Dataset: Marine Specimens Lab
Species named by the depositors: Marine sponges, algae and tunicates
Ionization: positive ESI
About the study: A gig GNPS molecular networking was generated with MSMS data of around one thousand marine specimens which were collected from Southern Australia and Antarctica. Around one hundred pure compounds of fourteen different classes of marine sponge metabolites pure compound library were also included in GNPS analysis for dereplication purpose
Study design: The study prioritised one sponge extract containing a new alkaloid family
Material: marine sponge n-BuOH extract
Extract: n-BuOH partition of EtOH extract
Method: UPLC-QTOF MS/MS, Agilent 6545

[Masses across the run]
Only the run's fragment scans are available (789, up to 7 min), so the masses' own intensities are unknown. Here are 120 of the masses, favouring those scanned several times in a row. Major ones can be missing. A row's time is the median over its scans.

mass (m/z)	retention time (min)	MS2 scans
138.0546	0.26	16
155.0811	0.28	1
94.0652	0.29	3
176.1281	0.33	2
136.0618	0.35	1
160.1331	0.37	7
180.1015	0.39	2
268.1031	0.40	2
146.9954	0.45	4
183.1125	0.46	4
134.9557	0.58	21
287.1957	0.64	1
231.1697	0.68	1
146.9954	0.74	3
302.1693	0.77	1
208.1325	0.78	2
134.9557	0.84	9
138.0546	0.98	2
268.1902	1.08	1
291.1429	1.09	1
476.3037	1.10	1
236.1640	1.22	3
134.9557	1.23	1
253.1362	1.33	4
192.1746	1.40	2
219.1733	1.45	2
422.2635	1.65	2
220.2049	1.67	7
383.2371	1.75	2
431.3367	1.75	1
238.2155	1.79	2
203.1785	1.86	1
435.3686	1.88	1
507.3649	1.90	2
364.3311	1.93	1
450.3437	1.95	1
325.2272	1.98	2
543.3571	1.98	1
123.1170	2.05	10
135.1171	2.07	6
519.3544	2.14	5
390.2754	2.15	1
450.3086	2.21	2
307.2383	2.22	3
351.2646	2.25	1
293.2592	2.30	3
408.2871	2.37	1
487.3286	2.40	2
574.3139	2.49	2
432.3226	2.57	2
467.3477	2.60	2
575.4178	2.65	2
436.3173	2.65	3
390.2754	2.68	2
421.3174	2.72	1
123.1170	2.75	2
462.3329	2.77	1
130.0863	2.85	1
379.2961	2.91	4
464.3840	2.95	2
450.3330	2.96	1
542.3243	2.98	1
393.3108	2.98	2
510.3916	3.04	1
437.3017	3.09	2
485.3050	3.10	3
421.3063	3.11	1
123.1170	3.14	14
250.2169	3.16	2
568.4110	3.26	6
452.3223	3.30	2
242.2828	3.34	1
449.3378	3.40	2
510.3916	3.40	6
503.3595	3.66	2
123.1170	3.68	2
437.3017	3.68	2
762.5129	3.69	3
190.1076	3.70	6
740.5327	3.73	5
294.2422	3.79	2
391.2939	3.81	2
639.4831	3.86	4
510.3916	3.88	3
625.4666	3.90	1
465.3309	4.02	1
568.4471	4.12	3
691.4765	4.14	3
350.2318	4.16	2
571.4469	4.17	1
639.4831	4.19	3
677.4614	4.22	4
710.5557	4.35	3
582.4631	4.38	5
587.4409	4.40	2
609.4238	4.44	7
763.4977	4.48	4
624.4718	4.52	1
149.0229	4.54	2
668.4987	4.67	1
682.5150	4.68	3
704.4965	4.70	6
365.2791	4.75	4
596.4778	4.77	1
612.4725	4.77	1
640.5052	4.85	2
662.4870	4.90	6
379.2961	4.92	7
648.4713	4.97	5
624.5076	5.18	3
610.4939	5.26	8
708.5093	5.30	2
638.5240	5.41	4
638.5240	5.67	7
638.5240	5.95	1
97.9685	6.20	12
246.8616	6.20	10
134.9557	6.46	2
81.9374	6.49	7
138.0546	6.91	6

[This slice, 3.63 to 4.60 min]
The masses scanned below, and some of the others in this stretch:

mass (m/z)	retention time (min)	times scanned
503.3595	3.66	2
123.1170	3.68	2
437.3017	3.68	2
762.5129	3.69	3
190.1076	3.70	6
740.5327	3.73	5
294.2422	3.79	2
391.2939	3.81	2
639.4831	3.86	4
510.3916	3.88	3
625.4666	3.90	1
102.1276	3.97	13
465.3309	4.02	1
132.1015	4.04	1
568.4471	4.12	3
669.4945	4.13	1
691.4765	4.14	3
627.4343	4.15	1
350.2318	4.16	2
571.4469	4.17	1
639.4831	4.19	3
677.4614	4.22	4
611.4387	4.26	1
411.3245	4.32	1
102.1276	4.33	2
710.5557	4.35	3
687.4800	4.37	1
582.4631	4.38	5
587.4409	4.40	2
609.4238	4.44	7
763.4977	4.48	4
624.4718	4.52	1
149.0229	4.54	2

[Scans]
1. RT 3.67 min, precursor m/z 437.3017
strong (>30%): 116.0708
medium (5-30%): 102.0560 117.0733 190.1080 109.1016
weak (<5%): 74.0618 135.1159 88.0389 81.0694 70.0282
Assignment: The ion is C27H42NaO3+. Another ion of the same compound would help confirm this. Some main peaks are unassigned, so the spectrum may be mixed.

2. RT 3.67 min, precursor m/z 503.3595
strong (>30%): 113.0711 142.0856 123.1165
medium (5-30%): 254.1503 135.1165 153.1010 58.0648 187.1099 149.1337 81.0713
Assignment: Low-mass fragments fit 149.1337 C11H17+, 113.0711 C5H9N2O+, 58.0648 C3H8N+.

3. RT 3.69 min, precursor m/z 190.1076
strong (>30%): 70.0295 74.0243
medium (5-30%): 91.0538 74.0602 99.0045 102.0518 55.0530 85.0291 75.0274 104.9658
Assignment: Best ion formula, uncertain: C8H16NO4+. Class: Carboxylic acids and derivatives.
Annotated peaks:
  55.0530 = C4H7+
  70.0295 = C3H4NO+
  74.0243 = C2H4NO2+
  74.0602 = C3H8NO+
  85.0291 = C4H5O2+
  91.0538 = C7H7+

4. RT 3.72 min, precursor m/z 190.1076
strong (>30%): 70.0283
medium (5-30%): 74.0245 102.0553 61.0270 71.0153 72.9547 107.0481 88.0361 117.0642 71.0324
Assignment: The ion is C8H16NO4+.
Annotated peaks:
  61.0270 = C2H5O2+
  70.0283 = C3H4NO+
  74.0245 = C2H4NO2+
  102.0553 = C4H8NO2+ loss of C4H8O2
  107.0481 = C7H7O+

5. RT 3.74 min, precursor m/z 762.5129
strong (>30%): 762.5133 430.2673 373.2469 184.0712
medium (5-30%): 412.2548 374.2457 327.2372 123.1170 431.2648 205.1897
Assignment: Low-mass fragments fit 123.1170 C9H15+.

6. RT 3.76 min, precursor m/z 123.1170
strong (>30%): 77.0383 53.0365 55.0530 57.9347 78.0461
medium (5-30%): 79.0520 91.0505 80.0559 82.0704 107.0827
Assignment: Best ion formula, uncertain: C9H15+. Possibly formed in the source. Some main peaks are unassigned, so the spectrum may be mixed.

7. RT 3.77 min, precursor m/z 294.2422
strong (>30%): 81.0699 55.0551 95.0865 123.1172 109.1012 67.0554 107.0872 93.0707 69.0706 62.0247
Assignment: The ion is C18H32NO2+.
Structure candidates for C18H31NO2 [M+H]+, most likely first:
  C=C1CCC2C(C)(C)CCCC2(C)C1CC(=O)N(C)OC (0.09)
  CCNC(=O)OCC=C(C)CCC=C(C)CCC=C(C)C (0.05)
  not listed (0.86)
Annotated peaks:
  55.0551 = C4H7+
  62.0247 = CH4NO2+
  67.0554 = C5H7+
  69.0706 = C5H9+
  81.0699 = C6H9+
  93.0707 = C7H9+
  95.0865 = C7H11+
  109.1012 = C8H13+
  123.1172 = C9H15+

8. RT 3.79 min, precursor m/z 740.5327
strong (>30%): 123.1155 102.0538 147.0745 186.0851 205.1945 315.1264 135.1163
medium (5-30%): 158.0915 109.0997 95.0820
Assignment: Low-mass fragments fit 102.0538 C4H8NO2+.

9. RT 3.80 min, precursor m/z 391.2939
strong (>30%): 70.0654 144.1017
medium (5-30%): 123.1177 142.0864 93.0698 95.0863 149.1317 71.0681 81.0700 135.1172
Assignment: Best ion formula, uncertain: C23H39N2O3+.
Annotated peaks:
  70.0654 = C4H8N+
  81.0700 = C6H9+
  93.0698 = C7H9+
  95.0863 = C7H11+
  123.1177 = C9H15+
  135.1172 = C10H15+
  142.0864 = C7H12NO2+
  144.1017 = C7H14NO2+
  149.1317 = C11H17+

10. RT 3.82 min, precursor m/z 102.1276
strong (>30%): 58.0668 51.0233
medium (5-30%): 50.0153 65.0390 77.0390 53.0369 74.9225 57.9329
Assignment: The ion is C6H16N+. A better scan would help confirm this. Some main peaks are unassigned, so the spectrum may be mixed.

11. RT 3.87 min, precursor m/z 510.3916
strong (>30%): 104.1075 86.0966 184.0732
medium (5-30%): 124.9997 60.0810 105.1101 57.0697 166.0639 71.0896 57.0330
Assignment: Likely formula C26H56NO6P ([M+H]+, ion C26H57NO6P+). Class: Glycerophospholipids.
Annotated peaks:
  57.0330 = C3H5O+
  57.0697 = C4H9+
  60.0810 = C3H10N+
  86.0966 = C5H12N+
  104.1075 = C5H14NO+
  124.9997 = C2H6O4P+
  184.0732 = C5H15NO4P+

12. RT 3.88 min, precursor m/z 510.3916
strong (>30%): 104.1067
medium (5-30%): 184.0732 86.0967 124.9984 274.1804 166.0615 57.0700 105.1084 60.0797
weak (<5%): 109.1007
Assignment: Tentative: LPC O-18:0 (C26H56NO6P, [M+H]+). (ether lysophosphatidylcholine).
Annotated peaks:
  57.0700 = C4H9+
  60.0797 = C3H10N+
  86.0967 = C5H12N+
  104.1067 = C5H14NO+
  124.9984 = C2H6O4P+
  184.0732 = C5H15NO4P+

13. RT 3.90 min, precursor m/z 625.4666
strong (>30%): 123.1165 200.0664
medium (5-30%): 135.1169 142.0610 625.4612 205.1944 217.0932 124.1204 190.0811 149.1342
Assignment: Low-mass fragments fit 135.1169 C10H15+.

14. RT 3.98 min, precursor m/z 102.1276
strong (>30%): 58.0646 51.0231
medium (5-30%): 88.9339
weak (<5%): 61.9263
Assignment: Likely formula C6H15N ([M+H]+, ion C6H16N+). Class: Organonitrogen compounds.
Structure candidates for C6H15N [M+H]+, most likely first:
  Triethylamine, CCN(CC)CC (0.38)
  1,3-Dimethylbutylamine, CC(C)CC(C)N (0.10)
  Dipropylamine, CCCNCCC (0.10)
  N,N-dimethylbutylamine, CCCCN(C)C (0.07)
  not listed (0.35)
Annotated peaks:
  58.0646 = C3H8N+ loss of C3H8

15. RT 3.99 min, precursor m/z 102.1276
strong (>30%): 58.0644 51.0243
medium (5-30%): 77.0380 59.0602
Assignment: Likely formula C6H15N ([M+H]+, ion C6H16N+). Class: Organonitrogen compounds.
Structure candidates for C6H15N [M+H]+, most likely first:
  Triethylamine, CCN(CC)CC (0.38)
  Dipropylamine, CCCNCCC (0.10)
  1,3-Dimethylbutylamine, CC(C)CC(C)N (0.10)
  N,N-dimethylbutylamine, CCCCN(C)C (0.07)
  not listed (0.35)
Annotated peaks:
  58.0644 = C3H8N+ loss of C3H8

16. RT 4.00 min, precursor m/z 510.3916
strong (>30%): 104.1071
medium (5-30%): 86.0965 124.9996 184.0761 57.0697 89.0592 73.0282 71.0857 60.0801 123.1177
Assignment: Level 3: C26H56NO6P | [M+H]+ | LPC O-18:0 or isomer. Class: ether lysophosphatidylcholine.
Annotated peaks:
  57.0697 = C4H9+
  60.0801 = C3H10N+
  71.0857 = C5H11+
  86.0965 = C5H12N+
  104.1071 = C5H14NO+
  124.9996 = C2H6O4P+

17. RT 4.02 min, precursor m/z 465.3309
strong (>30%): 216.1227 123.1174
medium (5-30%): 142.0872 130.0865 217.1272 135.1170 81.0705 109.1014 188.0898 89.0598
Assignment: Best ion formula, uncertain: C26H45N2O5+.
Annotated peaks:
  81.0705 = C6H9+
  109.1014 = C8H13+
  123.1174 = C9H15+
  130.0865 = C6H12NO2+
  135.1170 = C10H15+
  142.0872 = C7H12NO2+
  188.0898 = C8H14NO4+
  216.1227 = C10H18NO4+

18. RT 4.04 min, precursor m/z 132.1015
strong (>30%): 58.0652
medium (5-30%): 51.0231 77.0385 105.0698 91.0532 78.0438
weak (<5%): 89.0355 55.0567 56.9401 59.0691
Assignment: The ion is C6H14NO2+. A better scan would help confirm this.
Structure candidates, most likely first:
  Alanine betaine, CC(C(=O)[O-])[N+](C)(C)C as [M+H]+ (0.26)
  (2-methoxy-2-oxoethyl)-trimethylazanium, COC(=O)C[N+](C)(C)C as [M]+ (0.05)
  Beta-alanine betaine, C[N+](C)(C)CCC(=O)[O-] as [M+H]+ (0.04)
  (3-hydroxy-2-oxopropyl)-trimethylazanium, C[N+](C)(C)CC(=O)CO as [M]+ (0.03)
  not listed (0.62)
Annotated peaks:
  51.0231 = C4H3+
  58.0652 = C3H8N+ loss of C3H6O2

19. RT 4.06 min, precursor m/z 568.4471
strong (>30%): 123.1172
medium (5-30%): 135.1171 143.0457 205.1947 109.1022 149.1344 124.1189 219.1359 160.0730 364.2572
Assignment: Low-mass fragments fit 135.1171 C10H15+, 123.1172 C9H15+, 109.1022 C8H13+.

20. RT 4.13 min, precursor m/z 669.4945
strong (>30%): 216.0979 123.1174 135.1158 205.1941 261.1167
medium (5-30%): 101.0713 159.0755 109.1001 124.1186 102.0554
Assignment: Low-mass fragments fit 123.1174 C9H15+, 102.0554 C4H8NO2+, 101.0713 C4H9N2O+.

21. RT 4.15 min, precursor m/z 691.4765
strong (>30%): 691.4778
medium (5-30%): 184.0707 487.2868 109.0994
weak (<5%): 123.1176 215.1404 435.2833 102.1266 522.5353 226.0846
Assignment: Low-mass fragments fit 123.1176 C9H15+, 102.1266 C6H16N+.

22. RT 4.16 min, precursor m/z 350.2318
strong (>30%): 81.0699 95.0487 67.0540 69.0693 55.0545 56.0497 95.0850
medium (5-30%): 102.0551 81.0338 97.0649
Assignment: The ion is C20H32NO4+.
Annotated peaks:
  55.0545 = C4H7+
  56.0497 = C3H6N+
  67.0540 = C5H7+
  69.0693 = C5H9+
  81.0338 = C5H5O+
  81.0699 = C6H9+
  95.0487 = C6H7O+
  95.0850 = C7H11+
  97.0649 = C6H9O+
  102.0551 = C4H8NO2+

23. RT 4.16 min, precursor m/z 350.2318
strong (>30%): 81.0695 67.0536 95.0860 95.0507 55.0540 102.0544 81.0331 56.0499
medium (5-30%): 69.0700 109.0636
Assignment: The ion is C20H32NO4+.
Annotated peaks:
  55.0540 = C4H7+
  56.0499 = C3H6N+
  67.0536 = C5H7+
  69.0700 = C5H9+
  81.0331 = C5H5O+
  81.0695 = C6H9+
  95.0860 = C7H11+
  102.0544 = C4H8NO2+
  109.0636 = C7H9O+

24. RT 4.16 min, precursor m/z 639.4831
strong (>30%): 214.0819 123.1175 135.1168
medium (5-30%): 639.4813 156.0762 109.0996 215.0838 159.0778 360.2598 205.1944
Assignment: Low-mass fragments fit 135.1168 C10H15+, 123.1175 C9H15+.

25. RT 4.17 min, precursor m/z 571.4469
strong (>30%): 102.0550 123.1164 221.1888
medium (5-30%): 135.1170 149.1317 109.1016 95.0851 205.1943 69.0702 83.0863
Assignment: Low-mass fragments fit 135.1170 C10H15+, 109.1016 C8H13+, 102.0550 C4H8NO2+, 83.0863 C6H11+, 69.0702 C5H9+. Ranked ion formulas (unconfirmed): C35H59N2O4+ 0.13.

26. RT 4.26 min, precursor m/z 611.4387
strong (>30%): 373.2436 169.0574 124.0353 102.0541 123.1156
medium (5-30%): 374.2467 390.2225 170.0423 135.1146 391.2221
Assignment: Low-mass fragments fit 102.0541 C4H8NO2+.

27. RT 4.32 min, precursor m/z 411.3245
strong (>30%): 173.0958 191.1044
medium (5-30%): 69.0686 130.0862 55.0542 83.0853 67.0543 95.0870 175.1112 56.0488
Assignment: Likely formula C28H42O2 ([M+H]+, ion C28H43O2+). Class: Steroids and steroid derivatives.
Structure candidates, most likely first:
  CC(C)C(C)C=CC(C)C1CCC2C3=C(CCC21C)C1(C)CCC(O)CC1=CC3=O as [M+H]+ (0.38)
  Ergosterol peroxide, CC(C)C(C)C=CC(C)C1CCC2C1(C)CCC1C23C=CC2(CC(O)CCC12C)OO3 as [M+H-H2O]+ (0.05)
  not listed (0.57)
Annotated peaks:
  55.0542 = C4H7+
  67.0543 = C5H7+
  69.0686 = C5H9+
  83.0853 = C6H11+
  173.0958 = C12H13O+
  175.1112 = C12H15O+

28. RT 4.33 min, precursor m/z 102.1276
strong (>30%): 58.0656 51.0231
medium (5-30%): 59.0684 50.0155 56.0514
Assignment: Likely formula C6H15N ([M+H]+, ion C6H16N+). Class: Organonitrogen compounds.
Annotated peaks:
  58.0656 = C3H8N+ loss of C3H8

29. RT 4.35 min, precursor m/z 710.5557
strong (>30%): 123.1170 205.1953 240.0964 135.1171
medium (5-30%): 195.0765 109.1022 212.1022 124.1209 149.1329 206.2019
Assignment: Best ion formula, uncertain: C41H76NO8+.
Annotated peaks:
  109.1022 = C8H13+
  123.1170 = C9H15+
  135.1171 = C10H15+
  149.1329 = C11H17+
  205.1953 = C15H25+

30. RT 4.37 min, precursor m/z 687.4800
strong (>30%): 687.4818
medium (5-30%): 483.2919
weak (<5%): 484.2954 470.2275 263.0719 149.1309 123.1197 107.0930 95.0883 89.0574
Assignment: Unknown.

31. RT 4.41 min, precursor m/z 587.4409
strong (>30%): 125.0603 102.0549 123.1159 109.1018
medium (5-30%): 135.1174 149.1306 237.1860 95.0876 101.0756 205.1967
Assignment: Low-mass fragments fit 135.1174 C10H15+, 109.1018 C8H13+, 102.0549 C4H8NO2+.

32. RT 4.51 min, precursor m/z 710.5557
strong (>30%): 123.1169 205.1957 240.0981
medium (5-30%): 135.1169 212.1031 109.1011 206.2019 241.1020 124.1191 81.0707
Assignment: Best ion formula, uncertain: C41H76NO8+.
Annotated peaks:
  81.0707 = C6H9+
  109.1011 = C8H13+
  123.1169 = C9H15+
  135.1169 = C10H15+
  205.1957 = C15H25+

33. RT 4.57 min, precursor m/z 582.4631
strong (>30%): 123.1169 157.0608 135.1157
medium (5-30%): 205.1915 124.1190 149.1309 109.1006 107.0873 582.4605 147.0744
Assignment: Low-mass fragments fit 123.1169 C9H15+.

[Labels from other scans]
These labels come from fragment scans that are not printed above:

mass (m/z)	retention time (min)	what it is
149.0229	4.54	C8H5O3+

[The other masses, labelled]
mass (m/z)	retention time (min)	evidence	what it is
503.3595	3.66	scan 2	no label
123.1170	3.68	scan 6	tentatively C9H15+ (the spectrum may be mixed)
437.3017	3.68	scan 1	probably C27H42NaO3+ (the spectrum may be mixed)
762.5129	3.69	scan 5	no label
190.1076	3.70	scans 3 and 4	tentatively C8H16NO4+
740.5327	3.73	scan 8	no label
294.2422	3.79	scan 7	C18H32NO2+
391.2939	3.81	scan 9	tentatively C23H39N2O3+
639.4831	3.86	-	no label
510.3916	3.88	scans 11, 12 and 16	tentatively LPC O-18:0 or an isomer, C26H56NO6P [M+H]+
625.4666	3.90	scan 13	no label
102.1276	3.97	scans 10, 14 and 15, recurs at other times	probably C6H15N [M+H]+ (perhaps background, or a peak's tail)
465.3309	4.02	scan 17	tentatively C26H45N2O5+
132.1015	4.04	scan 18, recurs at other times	probably C6H14NO2+ (perhaps background, or a peak's tail)
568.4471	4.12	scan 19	no label
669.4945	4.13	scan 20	no label
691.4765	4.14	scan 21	no label
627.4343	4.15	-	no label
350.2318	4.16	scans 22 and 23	C20H32NO4+
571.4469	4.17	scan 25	no label
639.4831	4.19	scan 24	no label
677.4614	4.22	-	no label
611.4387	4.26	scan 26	no label
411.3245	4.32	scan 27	probably C28H42O2 [M+H]+
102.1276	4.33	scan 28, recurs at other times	probably C6H15N [M+H]+ (perhaps background, or a peak's tail)
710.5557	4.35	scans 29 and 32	tentatively C41H76NO8+
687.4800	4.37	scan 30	no label
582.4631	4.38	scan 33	no label
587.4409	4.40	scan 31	no label
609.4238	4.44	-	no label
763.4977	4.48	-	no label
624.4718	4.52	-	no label